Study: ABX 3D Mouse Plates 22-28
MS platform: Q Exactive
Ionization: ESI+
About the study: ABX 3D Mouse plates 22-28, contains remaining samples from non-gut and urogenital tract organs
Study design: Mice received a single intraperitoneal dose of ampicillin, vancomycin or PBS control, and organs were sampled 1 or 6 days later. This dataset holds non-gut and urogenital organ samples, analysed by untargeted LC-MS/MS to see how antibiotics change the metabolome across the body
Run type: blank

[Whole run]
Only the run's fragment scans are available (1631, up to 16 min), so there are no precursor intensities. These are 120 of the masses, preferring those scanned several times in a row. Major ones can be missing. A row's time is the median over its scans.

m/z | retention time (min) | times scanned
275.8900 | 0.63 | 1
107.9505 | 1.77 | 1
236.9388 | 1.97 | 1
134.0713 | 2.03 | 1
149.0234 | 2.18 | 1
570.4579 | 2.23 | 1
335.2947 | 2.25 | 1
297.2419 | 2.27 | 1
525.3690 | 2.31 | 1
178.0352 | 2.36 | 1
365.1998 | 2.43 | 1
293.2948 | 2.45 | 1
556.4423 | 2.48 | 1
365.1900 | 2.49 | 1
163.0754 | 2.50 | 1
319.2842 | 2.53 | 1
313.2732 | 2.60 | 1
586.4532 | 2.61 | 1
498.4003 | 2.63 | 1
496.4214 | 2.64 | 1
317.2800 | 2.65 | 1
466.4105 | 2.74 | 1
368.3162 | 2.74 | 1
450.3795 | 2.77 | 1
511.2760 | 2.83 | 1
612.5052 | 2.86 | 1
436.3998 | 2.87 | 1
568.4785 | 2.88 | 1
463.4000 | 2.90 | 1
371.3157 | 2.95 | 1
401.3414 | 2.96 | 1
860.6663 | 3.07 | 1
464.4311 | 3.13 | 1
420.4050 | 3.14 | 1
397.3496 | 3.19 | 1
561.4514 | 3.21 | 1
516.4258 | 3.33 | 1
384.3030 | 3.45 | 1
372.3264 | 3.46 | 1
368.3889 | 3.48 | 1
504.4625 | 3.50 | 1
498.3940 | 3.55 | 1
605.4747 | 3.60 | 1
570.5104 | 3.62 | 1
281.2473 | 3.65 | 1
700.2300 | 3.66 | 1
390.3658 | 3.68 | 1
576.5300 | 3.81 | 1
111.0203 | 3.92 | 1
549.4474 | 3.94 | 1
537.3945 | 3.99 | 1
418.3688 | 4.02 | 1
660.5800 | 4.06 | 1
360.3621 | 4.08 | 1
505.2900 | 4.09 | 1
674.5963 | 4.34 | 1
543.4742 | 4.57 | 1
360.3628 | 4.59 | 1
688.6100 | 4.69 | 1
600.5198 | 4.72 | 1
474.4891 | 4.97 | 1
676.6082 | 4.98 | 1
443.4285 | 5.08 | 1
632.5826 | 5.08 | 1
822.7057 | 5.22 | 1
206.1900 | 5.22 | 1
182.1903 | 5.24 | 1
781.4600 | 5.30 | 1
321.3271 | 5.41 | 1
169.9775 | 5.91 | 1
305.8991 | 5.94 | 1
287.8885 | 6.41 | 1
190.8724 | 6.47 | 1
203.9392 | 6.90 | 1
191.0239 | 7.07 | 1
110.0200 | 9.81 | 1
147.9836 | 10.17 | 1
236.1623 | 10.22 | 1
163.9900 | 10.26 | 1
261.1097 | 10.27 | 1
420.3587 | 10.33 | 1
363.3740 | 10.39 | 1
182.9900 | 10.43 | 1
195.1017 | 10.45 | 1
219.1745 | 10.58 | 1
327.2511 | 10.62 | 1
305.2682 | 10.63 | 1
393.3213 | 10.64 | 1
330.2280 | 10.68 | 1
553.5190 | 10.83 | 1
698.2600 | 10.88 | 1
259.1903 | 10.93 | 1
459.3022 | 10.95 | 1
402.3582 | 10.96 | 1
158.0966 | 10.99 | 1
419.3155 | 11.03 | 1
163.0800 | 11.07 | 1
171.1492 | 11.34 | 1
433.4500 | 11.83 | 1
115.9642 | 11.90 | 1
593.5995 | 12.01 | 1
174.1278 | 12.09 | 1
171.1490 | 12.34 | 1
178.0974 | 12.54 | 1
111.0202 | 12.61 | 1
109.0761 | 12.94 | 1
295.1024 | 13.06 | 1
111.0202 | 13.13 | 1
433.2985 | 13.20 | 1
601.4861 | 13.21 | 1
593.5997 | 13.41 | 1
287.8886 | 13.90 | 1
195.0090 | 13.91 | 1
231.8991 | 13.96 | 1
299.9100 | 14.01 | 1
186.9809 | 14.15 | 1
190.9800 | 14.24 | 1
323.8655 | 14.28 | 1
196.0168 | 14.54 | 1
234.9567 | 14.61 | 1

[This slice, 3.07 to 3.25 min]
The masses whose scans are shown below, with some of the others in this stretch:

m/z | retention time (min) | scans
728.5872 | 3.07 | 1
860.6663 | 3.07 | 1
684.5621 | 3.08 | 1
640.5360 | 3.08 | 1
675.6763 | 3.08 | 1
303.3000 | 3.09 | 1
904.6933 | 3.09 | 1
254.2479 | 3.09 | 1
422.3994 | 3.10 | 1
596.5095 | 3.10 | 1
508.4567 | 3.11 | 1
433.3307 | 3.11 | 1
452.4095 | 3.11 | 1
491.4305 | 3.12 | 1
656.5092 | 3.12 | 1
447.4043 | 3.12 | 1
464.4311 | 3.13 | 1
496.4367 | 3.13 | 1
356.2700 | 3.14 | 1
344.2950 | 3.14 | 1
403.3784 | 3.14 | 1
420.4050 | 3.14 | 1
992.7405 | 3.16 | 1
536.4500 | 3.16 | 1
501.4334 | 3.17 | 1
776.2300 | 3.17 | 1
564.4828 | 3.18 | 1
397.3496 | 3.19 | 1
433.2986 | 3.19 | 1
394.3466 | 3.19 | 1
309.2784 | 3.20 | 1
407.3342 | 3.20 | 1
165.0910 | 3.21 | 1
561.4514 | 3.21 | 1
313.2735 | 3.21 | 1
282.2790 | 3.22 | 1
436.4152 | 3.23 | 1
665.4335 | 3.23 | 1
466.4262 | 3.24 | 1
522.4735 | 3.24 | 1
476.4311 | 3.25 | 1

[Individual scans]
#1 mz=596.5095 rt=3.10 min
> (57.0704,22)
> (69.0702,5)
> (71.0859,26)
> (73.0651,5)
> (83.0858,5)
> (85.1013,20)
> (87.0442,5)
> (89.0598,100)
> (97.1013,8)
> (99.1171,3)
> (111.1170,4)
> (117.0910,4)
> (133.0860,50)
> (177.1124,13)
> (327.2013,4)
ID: Tentatively CCCCCCCCCCCCCCCCCCOCCOCCOCCOCCOCCOCCOCCO or a related isomer (C32H66O8, [M+NH4]+).
Peak assignments: 57.0704: C4H9+ | 69.0702: C5H9+ | 71.0859: C5H11+ | 73.0651: C4H9O+ | 83.0858: C6H11+ | 85.1013: C6H13+ | 87.0442: C4H7O2+ | 97.1013: C7H13+ | 111.1170: C8H15+ | 117.0910: C6H13O2+ | 327.2013: C14H31O8+

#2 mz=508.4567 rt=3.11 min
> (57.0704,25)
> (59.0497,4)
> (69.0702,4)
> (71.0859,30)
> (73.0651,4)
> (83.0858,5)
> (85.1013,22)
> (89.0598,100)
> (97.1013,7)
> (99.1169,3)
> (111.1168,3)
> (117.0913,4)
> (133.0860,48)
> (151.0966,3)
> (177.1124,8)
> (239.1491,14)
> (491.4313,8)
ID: Ion C28H62NO6+, likely [M+NH4]+ of C28H58O6; structure open.
Peak assignments: 57.0704: C4H9+ | 69.0702: C5H9+ | 71.0859: C5H11+ | 73.0651: C4H9O+ | 83.0858: C6H11+ | 85.1013: C6H13+ | 97.1013: C7H13+ | 239.1491: C10H23O6+ | 491.4313: C28H59O6+ loss of NH3
Structure candidates for C28H58O6 [M+NH4]+, most likely first: 2-[2-[2-[2-(2-octadecoxyethoxy)ethoxy]ethoxy]ethoxy]ethanol, CCCCCCCCCCCCCCCCCCOCCOCCOCCOCCOCCO, p=0.49 | not listed, p=0.51

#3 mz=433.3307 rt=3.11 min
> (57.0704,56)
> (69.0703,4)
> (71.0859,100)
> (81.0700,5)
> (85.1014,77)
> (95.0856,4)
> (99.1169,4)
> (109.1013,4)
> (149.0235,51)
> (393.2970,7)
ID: Ion C27H45O4+, likely [M+H]+ of C27H44O4; structure open. Class: Benzene and substituted derivatives.
Peak assignments: 57.0704: C4H9+ | 69.0703: C5H9+ | 71.0859: C5H11+ | 81.0700: C6H9+ | 85.1014: C6H13+ | 95.0856: C7H11+ | 149.0235: C8H5O3+
Structure candidates for C27H44O4 [M+H]+, most likely first: CC(C)CCCCCCCOC(=O)c1ccccc1C(=O)OCCCCCCC(C)C, p=0.14 | 2-O-decyl 1-O-nonyl benzene-1,2-dicarboxylate, CCCCCCCCCCOC(=O)c1ccccc1C(=O)OCCCCCCCCC, p=0.09 | not listed, p=0.77

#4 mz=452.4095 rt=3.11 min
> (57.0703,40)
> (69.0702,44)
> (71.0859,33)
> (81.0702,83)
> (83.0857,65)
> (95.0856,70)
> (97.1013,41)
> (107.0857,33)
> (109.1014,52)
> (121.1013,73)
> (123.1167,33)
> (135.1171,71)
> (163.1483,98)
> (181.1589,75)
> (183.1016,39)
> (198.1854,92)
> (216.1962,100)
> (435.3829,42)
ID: The ion is C28H54NO3+.
Peak assignments: 57.0703: C4H9+ | 69.0702: C5H9+ | 71.0859: C5H11+ | 81.0702: C6H9+ | 83.0857: C6H11+ | 95.0856: C7H11+ | 97.1013: C7H13+ | 107.0857: C8H11+ | 109.1014: C8H13+ | 121.1013: C9H13+ | 123.1167: C9H15+ | 135.1171: C10H15+ | 163.1483: C12H19+ | 181.1589: C12H21O+ | 183.1016: C10H15O3+ | 198.1854: C12H24NO+ | 216.1962: C12H26NO2+ | 435.3829: C28H51O3+ loss of NH3

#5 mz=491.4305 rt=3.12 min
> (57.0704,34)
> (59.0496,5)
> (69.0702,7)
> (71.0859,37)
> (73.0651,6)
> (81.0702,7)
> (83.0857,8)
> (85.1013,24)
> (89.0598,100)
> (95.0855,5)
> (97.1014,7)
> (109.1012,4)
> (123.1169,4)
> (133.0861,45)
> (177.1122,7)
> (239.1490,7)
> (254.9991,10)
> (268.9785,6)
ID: Appears at about the same time as scan 2, and the two masses fit one molecule, C28H58O6, as [M+NH4]+ there and [M+H]+ here. That would make the ion C28H59O6+.
Peak assignments: 57.0704: C4H9+ | 59.0496: C3H7O+ | 69.0702: C5H9+ | 71.0859: C5H11+ | 73.0651: C4H9O+ | 81.0702: C6H9+ | 83.0857: C6H11+ | 85.1013: C6H13+ | 95.0855: C7H11+ | 97.1014: C7H13+ | 109.1012: C8H13+ | 239.1490: C10H23O6+

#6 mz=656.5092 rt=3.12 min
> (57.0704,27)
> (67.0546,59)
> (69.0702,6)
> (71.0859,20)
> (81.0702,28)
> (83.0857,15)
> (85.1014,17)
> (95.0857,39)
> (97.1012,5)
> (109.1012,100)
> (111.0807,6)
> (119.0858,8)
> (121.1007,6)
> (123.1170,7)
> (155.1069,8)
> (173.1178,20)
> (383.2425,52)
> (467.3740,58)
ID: Ion C37H70NO8+, likely [M+NH4]+ of C37H66O8; structure open. Class: Glycerolipids.
Peak assignments: 57.0704: C4H9+ | 67.0546: C5H7+ | 69.0702: C5H9+ | 71.0859: C5H11+ | 81.0702: C6H9+ | 83.0857: C6H11+ | 85.1014: C6H13+ | 95.0857: C7H11+ | 97.1012: C7H13+ | 109.1012: C8H13+ | 111.0807: C7H11O+ | 119.0858: C9H11+ | 121.1007: C9H13+ | 123.1170: C9H15+ | 155.1069: C9H15O2+ | 173.1178: C9H17O3+ | 383.2425: C21H35O6+ | 467.3740: C28H51O5+

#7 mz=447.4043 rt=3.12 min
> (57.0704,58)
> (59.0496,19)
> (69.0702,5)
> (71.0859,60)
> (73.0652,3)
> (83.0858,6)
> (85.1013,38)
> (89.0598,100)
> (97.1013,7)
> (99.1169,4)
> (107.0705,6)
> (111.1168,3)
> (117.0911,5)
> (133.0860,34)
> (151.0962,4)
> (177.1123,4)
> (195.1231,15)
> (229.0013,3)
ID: Ion C26H55O5+, likely [M+H]+ of C26H54O5; structure open.
Peak assignments: 57.0704: C4H9+ | 59.0496: C3H7O+ | 69.0702: C5H9+ | 71.0859: C5H11+ | 83.0858: C6H11+ | 85.1013: C6H13+ | 97.1013: C7H13+ | 99.1169: C7H15+ | 107.0705: C4H11O3+ | 117.0911: C6H13O2+ | 195.1231: C8H19O5+
Structure candidates for C26H54O5 [M+H]+, most likely first: CCCCCCCCCCCCCCOCC(C)OCC(C)OCC(C)OCC(C)O (in silico), p=0.16 | 2-[2-[2-(2-octadecoxyethoxy)ethoxy]ethoxy]ethanol, CCCCCCCCCCCCCCCCCCOCCOCCOCCOCCO, p=0.05 | not listed, p=0.79

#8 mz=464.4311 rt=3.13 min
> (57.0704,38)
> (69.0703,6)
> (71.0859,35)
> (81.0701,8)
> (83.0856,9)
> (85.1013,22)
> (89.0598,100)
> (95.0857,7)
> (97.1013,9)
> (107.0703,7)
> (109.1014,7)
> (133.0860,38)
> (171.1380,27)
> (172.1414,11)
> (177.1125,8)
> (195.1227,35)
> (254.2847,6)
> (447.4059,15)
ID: Elutes with scan 7, and together they fit one molecule, C26H54O5, as [M+H]+ there and [M+NH4]+ here. Tentatively 2-[2-[2-(2-octadecoxyethoxy)ethoxy]ethoxy]ethanol, CCCCCCCCCCCCCCCCCCOCCOCCOCCOCCO or a related isomer (C26H54O5, [M+NH4]+).
Peak assignments: 57.0704: C4H9+ | 69.0703: C5H9+ | 71.0859: C5H11+ | 81.0701: C6H9+ | 83.0856: C6H11+ | 85.1013: C6H13+ | 95.0857: C7H11+ | 97.1013: C7H13+ | 107.0703: C4H11O3+ | 109.1014: C8H13+ | 171.1380: C10H19O2+ | 195.1227: C8H19O5+ | 254.2847: C17H36N+ | 447.4059: C26H55O5+ loss of NH3
Structure candidates for C26H54O5 [M+NH4]+, most likely first: 2-[2-[2-(2-octadecoxyethoxy)ethoxy]ethoxy]ethanol, CCCCCCCCCCCCCCCCCCOCCOCCOCCOCCO, p=0.42 | not listed, p=0.58

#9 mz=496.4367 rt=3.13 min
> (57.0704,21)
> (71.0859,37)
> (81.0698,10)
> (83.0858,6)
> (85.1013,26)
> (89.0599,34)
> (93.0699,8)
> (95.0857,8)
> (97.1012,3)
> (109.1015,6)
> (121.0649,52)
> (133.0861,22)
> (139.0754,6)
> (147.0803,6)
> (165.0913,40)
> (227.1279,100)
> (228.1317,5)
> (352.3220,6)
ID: Low-mass fragments fit 133.0861 C6H13O3+, 121.0649 C8H9O+, 109.1015 C8H13+, 95.0857 C7H11+, 93.0699 C7H9+, 89.0599 C4H9O2+, 85.1013 C6H13+, 83.0858 C6H11+, 81.0698 C6H9+, 71.0859 C5H11+, 57.0704 C4H9+. Possible markers: 133.0861 (polyethylene glycol unit), 89.0599 (polyethylene glycol unit). Formula: undetermined. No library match.

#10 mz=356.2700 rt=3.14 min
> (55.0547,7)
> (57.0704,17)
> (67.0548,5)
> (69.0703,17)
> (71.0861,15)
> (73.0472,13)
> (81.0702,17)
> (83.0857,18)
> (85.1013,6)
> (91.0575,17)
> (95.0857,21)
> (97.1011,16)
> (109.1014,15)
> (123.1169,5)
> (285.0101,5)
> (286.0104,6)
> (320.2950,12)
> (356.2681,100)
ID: Low-mass fragments fit 123.1169 C9H15+, 109.1014 C8H13+, 97.1011 C7H13+, 95.0857 C7H11+, 85.1013 C6H13+, 83.0857 C6H11+, 81.0702 C6H9+, 71.0861 C5H11+, 69.0703 C5H9+, 67.0548 C5H7+, 57.0704 C4H9+, 55.0547 C4H7+. Formula candidates: C22H34N3O+ 0.14. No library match.

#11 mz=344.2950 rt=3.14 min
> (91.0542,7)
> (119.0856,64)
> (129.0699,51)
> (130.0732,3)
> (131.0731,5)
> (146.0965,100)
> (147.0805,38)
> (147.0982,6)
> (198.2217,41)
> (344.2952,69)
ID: The ion is C23H38NO+.
Peak assignments: 91.0542: C7H7+ | 119.0856: C9H11+ | 129.0699: C10H9+ | 146.0965: C10H12N+ | 147.0805: C10H11O+ | 198.2217: C13H28N+ | 344.2952: precursor

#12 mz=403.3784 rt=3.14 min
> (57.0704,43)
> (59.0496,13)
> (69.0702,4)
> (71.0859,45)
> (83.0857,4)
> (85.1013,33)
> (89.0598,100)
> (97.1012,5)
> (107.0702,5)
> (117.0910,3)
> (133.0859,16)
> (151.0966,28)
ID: Likely 2-[2-(2-octadecoxyethoxy)ethoxy]ethanol, CCCCCCCCCCCCCCCCCCOCCOCCOCCO or a close isomer (C24H50O4, [M+H]+). Class: Organooxygen compounds.
Peak assignments: 57.0704: C4H9+ | 59.0496: C3H7O+ | 69.0702: C5H9+ | 71.0859: C5H11+ | 83.0857: C6H11+ | 85.1013: C6H13+ | 97.1012: C7H13+ | 107.0702: C4H11O3+ | 151.0966: C6H15O4+

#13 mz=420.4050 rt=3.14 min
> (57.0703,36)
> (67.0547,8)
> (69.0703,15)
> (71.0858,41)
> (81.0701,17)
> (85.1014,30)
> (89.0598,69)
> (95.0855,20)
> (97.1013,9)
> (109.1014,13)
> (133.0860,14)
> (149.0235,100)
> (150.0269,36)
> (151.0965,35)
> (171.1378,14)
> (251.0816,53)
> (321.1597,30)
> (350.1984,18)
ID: Comes out with scan 12, and together they fit one molecule, C24H50O4, as [M+H]+ there and [M+NH4]+ here. So this ion is probably C24H54NO4+.
Peak assignments: 57.0703: C4H9+ | 67.0547: C5H7+ | 69.0703: C5H9+ | 71.0858: C5H11+ | 81.0701: C6H9+ | 85.1014: C6H13+ | 95.0855: C7H11+ | 97.1013: C7H13+ | 109.1014: C8H13+ | 151.0965: C6H15O4+ | 171.1378: C10H19O2+
Structure candidates for C24H50O4 [M+NH4]+, most likely first: 2-[2-(2-octadecoxyethoxy)ethoxy]ethanol, CCCCCCCCCCCCCCCCCCOCCOCCOCCO, p=0.23 | CC(C)CCCCCCCCCCCCCCCOCCOCCOCCO (in silico), p=0.04 | not listed, p=0.73

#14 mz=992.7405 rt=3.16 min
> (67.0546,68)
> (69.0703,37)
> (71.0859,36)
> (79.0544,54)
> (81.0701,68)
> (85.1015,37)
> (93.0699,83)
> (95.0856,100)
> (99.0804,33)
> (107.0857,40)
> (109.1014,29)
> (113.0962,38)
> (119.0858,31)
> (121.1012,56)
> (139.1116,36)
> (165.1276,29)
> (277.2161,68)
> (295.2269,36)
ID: Best ion formula, uncertain: C57H102NO12+.
Peak assignments: 67.0546: C5H7+ | 69.0703: C5H9+ | 71.0859: C5H11+ | 79.0544: C6H7+ | 81.0701: C6H9+ | 85.1015: C6H13+ | 93.0699: C7H9+ | 95.0856: C7H11+ | 99.0804: C6H11O+ | 107.0857: C8H11+ | 109.1014: C8H13+ | 113.0962: C7H13O+ | 119.0858: C9H11+ | 121.1012: C9H13+ | 139.1116: C9H15O+ | 165.1276: C11H17O+ | 277.2161: C18H29O2+ | 295.2269: C18H31O3+

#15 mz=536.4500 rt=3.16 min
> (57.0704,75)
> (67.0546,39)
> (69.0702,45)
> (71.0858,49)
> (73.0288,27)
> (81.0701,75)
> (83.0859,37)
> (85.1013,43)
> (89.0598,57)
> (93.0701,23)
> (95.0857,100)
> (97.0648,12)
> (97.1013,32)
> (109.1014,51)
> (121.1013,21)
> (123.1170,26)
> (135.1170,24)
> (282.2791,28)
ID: Low-mass fragments fit 135.1170 C10H15+, 123.1170 C9H15+, 121.1013 C9H13+, 109.1014 C8H13+, 97.1013 C7H13+, 97.0648 C6H9O+, 95.0857 C7H11+, 93.0701 C7H9+, 89.0598 C4H9O2+, 85.1013 C6H13+, 83.0859 C6H11+, 81.0701 C6H9+, 73.0288 C3H5O2+, 71.0858 C5H11+, 69.0702 C5H9+, 67.0546 C5H7+, 57.0704 C4H9+. Possible markers: 89.0598 (polyethylene glycol unit). Formula candidates: C29H62NO7+ 0.24. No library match.

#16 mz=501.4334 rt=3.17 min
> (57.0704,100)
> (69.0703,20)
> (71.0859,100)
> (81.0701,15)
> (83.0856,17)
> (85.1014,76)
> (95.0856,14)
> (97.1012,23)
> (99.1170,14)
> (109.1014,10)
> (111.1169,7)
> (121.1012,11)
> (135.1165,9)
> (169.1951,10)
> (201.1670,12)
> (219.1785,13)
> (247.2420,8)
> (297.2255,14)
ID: Best ion formula, uncertain: C30H61O3S+.
Peak assignments: 57.0704: C4H9+ | 69.0703: C5H9+ | 71.0859: C5H11+ | 81.0701: C6H9+ | 83.0856: C6H11+ | 85.1014: C6H13+ | 95.0856: C7H11+ | 97.1012: C7H13+ | 99.1170: C7H15+ | 109.1014: C8H13+ | 111.1169: C8H15+ | 121.1012: C9H13+ | 135.1165: C10H15+ | 169.1951: C12H25+ | 201.1670: C12H25S+ | 219.1785: C12H27OS+ | 247.2420: C18H31+
Structure candidates for C30H60O3S [M+H]+, most likely first: O-(2,3-dihydroxypropyl) 3,3-dioctylundecanethioate, CCCCCCCCC(CCCCCCCC)(CCCCCCCC)CC(=S)OCC(O)CO, p=0.04 | 3-hexadecylsulfanyldodecyl 2-hydroxyacetate, CCCCCCCCCCCCCCCCSC(CCCCCCCCC)CCOC(=O)CO, p=0.03 | O-(2,3-dihydroxypropyl) 2,2-dioctylundecanethioate, CCCCCCCCCC(CCCCCCCC)(CCCCCCCC)C(=S)OCC(O)CO, p=0.03 | not listed, p=0.90

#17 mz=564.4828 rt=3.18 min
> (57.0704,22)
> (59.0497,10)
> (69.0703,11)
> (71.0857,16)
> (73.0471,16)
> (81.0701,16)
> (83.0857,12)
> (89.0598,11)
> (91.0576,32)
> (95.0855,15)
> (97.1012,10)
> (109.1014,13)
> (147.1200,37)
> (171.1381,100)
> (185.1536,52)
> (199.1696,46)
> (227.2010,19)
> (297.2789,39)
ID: Low-mass fragments fit 171.1381 C10H19O2+, 109.1014 C8H13+, 97.1012 C7H13+, 95.0855 C7H11+, 89.0598 C4H9O2+, 83.0857 C6H11+, 81.0701 C6H9+, 71.0857 C5H11+, 69.0703 C5H9+, 59.0497 C3H7O+, 57.0704 C4H9+. Formula candidates: C31H66NO7+ 0.33. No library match.

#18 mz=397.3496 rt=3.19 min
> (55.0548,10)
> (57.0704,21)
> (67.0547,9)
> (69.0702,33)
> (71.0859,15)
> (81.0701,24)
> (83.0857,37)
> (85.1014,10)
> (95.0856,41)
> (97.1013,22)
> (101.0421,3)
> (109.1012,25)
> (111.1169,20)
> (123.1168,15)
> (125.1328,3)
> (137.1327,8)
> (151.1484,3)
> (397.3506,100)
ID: Formula candidates: C25H49OS+ 0.59. Assuming C25H49OS+: peaks explained: 151.1484 C11H19+, 137.1327 C10H17+, 125.1328 C9H17+, 123.1168 C9H15+, 111.1169 C8H15+, 109.1012 C8H13+, 101.0421 C5H9S+, 97.1013 C7H13+, 95.0856 C7H11+, 85.1014 C6H13+, 83.0857 C6H11+, 81.0701 C6H9+, 71.0859 C5H11+, 69.0702 C5H9+, 67.0547 C5H7+, 57.0704 C4H9+, 55.0548 C4H7+. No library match.

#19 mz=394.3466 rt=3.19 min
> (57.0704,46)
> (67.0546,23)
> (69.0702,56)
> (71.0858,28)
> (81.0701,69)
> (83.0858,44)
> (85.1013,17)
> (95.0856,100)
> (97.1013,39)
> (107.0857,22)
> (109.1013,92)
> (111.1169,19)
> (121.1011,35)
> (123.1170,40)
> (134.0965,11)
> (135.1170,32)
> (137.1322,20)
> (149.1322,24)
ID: Formula candidates: C28H44N+ 0.89. Assuming C28H44N+: assigned product ions: 149.1322 C11H17+, 137.1322 C10H17+, 135.1170 C10H15+, 134.0965 C9H12N+, 123.1170 C9H15+, 121.1011 C9H13+, 111.1169 C8H15+, 109.1013 C8H13+, 107.0857 C8H11+, 97.1013 C7H13+, 95.0856 C7H11+, 85.1013 C6H13+, 83.0858 C6H11+, 81.0701 C6H9+, 71.0858 C5H11+, 69.0702 C5H9+, 67.0546 C5H7+, 57.0704 C4H9+. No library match.

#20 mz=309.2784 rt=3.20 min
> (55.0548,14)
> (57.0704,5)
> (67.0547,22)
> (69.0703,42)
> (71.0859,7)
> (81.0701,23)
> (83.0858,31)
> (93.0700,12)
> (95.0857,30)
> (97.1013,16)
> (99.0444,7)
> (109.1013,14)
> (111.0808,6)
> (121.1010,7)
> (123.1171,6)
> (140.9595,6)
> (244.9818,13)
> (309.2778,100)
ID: The ion is C20H37O2+.
Peak assignments: 55.0548: C4H7+ | 57.0704: C4H9+ | 67.0547: C5H7+ | 69.0703: C5H9+ | 71.0859: C5H11+ | 81.0701: C6H9+ | 83.0858: C6H11+ | 93.0700: C7H9+ | 95.0857: C7H11+ | 97.1013: C7H13+ | 99.0444: C5H7O2+ | 109.1013: C8H13+ | 111.0808: C7H11O+ | 121.1010: C9H13+ | 123.1171: C9H15+ | 309.2778: precursor

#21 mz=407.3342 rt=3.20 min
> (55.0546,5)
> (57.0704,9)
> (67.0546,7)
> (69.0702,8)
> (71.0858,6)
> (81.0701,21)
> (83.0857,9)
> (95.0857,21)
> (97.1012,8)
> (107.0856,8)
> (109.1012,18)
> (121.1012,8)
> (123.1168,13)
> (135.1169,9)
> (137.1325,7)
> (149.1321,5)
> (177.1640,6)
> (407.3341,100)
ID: Ion C26H47OS+, likely [M+H]+ of C26H46OS; structure open.
Peak assignments: 55.0546: C4H7+ | 57.0704: C4H9+ | 67.0546: C5H7+ | 69.0702: C5H9+ | 71.0858: C5H11+ | 81.0701: C6H9+ | 83.0857: C6H11+ | 95.0857: C7H11+ | 97.1012: C7H13+ | 107.0856: C8H11+ | 109.1012: C8H13+ | 121.1012: C9H13+ | 123.1168: C9H15+ | 135.1169: C10H15+ | 137.1325: C10H17+ | 149.1321: C11H17+ | 177.1640: C13H21+ | 407.3341: precursor

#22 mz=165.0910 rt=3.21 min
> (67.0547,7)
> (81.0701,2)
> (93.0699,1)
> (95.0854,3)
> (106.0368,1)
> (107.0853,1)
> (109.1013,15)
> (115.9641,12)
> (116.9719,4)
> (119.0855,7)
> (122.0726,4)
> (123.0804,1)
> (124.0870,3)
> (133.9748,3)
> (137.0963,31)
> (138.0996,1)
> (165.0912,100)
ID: [M+H]+ of C10H12O2; best candidate, uncertain: Duroquinone, CC1=C(C)C(=O)C(C)=C(C)C1=O.
Peak assignments: 67.0547: C5H7+ loss of C5H6O2 | 81.0701: C6H9+ loss of C4H4O2 | 95.0854: C7H11+ loss of C3H2O2 | 107.0853: C8H11+ loss of C2H2O2 | 109.1013: C8H13+ loss of C2O2 | 119.0855: C9H11+ loss of CH2O2 | 122.0726: C8H10O+• | 137.0963: C9H13O+ loss of CO | 165.0912: precursor
Structure candidates for C10H12O2 [M+H]+, most likely first: Duroquinone, CC1=C(C)C(=O)C(C)=C(C)C1=O, p=0.51 | CC1=C2CCC(C)C=C2OC1=O, p=0.06 | not listed, p=0.43

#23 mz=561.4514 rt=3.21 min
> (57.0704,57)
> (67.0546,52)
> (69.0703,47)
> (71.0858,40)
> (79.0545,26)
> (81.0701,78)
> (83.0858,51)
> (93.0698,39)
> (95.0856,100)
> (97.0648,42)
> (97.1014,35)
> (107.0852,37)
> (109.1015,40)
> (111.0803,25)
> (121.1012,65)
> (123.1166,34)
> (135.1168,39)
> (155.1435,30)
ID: Best ion formula, uncertain: C35H61O5+.
Peak assignments: 57.0704: C4H9+ | 67.0546: C5H7+ | 69.0703: C5H9+ | 71.0858: C5H11+ | 79.0545: C6H7+ | 81.0701: C6H9+ | 83.0858: C6H11+ | 93.0698: C7H9+ | 95.0856: C7H11+ | 97.0648: C6H9O+ | 97.1014: C7H13+ | 107.0852: C8H11+ | 109.1015: C8H13+ | 111.0803: C7H11O+ | 121.1012: C9H13+ | 123.1166: C9H15+ | 135.1168: C10H15+ | 155.1435: C10H19O+

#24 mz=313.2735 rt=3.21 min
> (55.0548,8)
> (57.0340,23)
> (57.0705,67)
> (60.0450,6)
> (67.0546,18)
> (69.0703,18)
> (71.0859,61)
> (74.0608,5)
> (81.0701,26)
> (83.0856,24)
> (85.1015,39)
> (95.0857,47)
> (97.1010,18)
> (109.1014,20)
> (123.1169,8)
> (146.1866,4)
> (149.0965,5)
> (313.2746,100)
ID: The ion is C19H37O3+.
Peak assignments: 55.0548: C4H7+ | 57.0340: C3H5O+ | 57.0705: C4H9+ | 67.0546: C5H7+ | 69.0703: C5H9+ | 71.0859: C5H11+ | 81.0701: C6H9+ | 83.0856: C6H11+ | 85.1015: C6H13+ | 95.0857: C7H11+ | 97.1010: C7H13+ | 109.1014: C8H13+ | 123.1169: C9H15+ | 149.0965: C10H13O+ | 313.2746: precursor

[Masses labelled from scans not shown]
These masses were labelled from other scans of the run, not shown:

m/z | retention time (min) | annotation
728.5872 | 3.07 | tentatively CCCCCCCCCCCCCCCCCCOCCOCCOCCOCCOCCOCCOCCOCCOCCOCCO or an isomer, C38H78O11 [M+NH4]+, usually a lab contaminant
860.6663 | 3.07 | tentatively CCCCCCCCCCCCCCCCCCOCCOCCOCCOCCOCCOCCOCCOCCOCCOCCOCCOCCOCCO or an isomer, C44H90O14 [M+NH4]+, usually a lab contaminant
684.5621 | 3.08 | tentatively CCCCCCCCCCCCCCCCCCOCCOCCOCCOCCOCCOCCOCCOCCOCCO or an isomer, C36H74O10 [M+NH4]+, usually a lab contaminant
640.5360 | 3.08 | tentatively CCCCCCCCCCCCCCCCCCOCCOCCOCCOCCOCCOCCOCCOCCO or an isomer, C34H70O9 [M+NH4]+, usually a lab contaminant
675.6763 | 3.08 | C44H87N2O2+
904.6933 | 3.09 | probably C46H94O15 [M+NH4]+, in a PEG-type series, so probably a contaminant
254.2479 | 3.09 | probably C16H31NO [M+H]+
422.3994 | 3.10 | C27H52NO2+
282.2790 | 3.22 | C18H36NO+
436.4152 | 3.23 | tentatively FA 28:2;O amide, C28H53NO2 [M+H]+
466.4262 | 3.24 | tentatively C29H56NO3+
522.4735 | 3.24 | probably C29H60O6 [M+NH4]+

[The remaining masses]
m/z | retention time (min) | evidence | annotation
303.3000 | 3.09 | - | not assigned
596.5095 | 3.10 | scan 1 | tentatively CCCCCCCCCCCCCCCCCCOCCOCCOCCOCCOCCOCCOCCO or an isomer, C32H66O8 [M+NH4]+, usually a lab contaminant
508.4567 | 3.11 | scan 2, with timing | probably [M+NH4]+ of the molecule that gives 491.4305 (C28H58O6)
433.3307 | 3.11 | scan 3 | probably C27H44O4 [M+H]+
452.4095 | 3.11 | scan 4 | C28H54NO3+
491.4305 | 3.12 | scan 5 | probably C28H58O6 [M+H]+
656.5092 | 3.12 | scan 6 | probably C37H66O8 [M+NH4]+
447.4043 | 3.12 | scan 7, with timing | probably [M+H]+ of the molecule that gives 464.4311 (C26H54O5), usually a lab contaminant
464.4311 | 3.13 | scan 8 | tentatively 2-[2-[2-(2-octadecoxyethoxy)ethoxy]ethoxy]ethanol or an isomer, C26H54O5 [M+NH4]+, usually a lab contaminant
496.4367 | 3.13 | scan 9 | not assigned
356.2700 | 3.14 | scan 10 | not assigned
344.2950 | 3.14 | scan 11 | C23H38NO+
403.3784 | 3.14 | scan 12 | likely 2-[2-(2-octadecoxyethoxy)ethoxy]ethanol or an isomer, C24H50O4 [M+H]+, usually a lab contaminant
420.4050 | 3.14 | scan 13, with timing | probably [M+NH4]+ of the molecule that gives 403.3784 (likely 2-[2-(2-octadecoxyethoxy)ethoxy]ethanol or an isomer), usually a lab contaminant
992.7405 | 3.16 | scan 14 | tentatively C57H102NO12+
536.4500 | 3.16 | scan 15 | not assigned
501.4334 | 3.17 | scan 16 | tentatively C30H61O3S+
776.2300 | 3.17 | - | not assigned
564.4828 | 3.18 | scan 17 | not assigned
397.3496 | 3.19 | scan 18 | not assigned
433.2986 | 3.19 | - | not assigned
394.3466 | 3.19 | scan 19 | not assigned
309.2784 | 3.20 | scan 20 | C20H37O2+
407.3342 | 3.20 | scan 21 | probably C26H46OS [M+H]+
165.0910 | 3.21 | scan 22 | tentatively Duroquinone, C10H12O2 [M+H]+
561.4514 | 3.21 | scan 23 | tentatively C35H61O5+
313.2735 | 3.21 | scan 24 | C19H37O3+
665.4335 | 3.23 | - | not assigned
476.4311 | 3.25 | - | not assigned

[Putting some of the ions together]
- At 3.12 min, 2 masses probably come from one molecule, C28H58O6: 491.4305 [M+H]+ and 508.4567 [M+NH4]+.
- At 3.13 min, 2 masses probably come from one molecule, tentatively 2-[2-[2-(2-octadecoxyethoxy)ethoxy]ethoxy]ethanol or an isomer (C26H54O5), usually a lab contaminant: 464.4311 [M+NH4]+ and 447.4043 [M+H]+.
- At 3.14 min, 2 masses probably come from one molecule, likely 2-[2-(2-octadecoxyethoxy)ethoxy]ethanol or an isomer (C24H50O4), usually a lab contaminant: 403.3784 [M+H]+ and 420.4050 [M+NH4]+.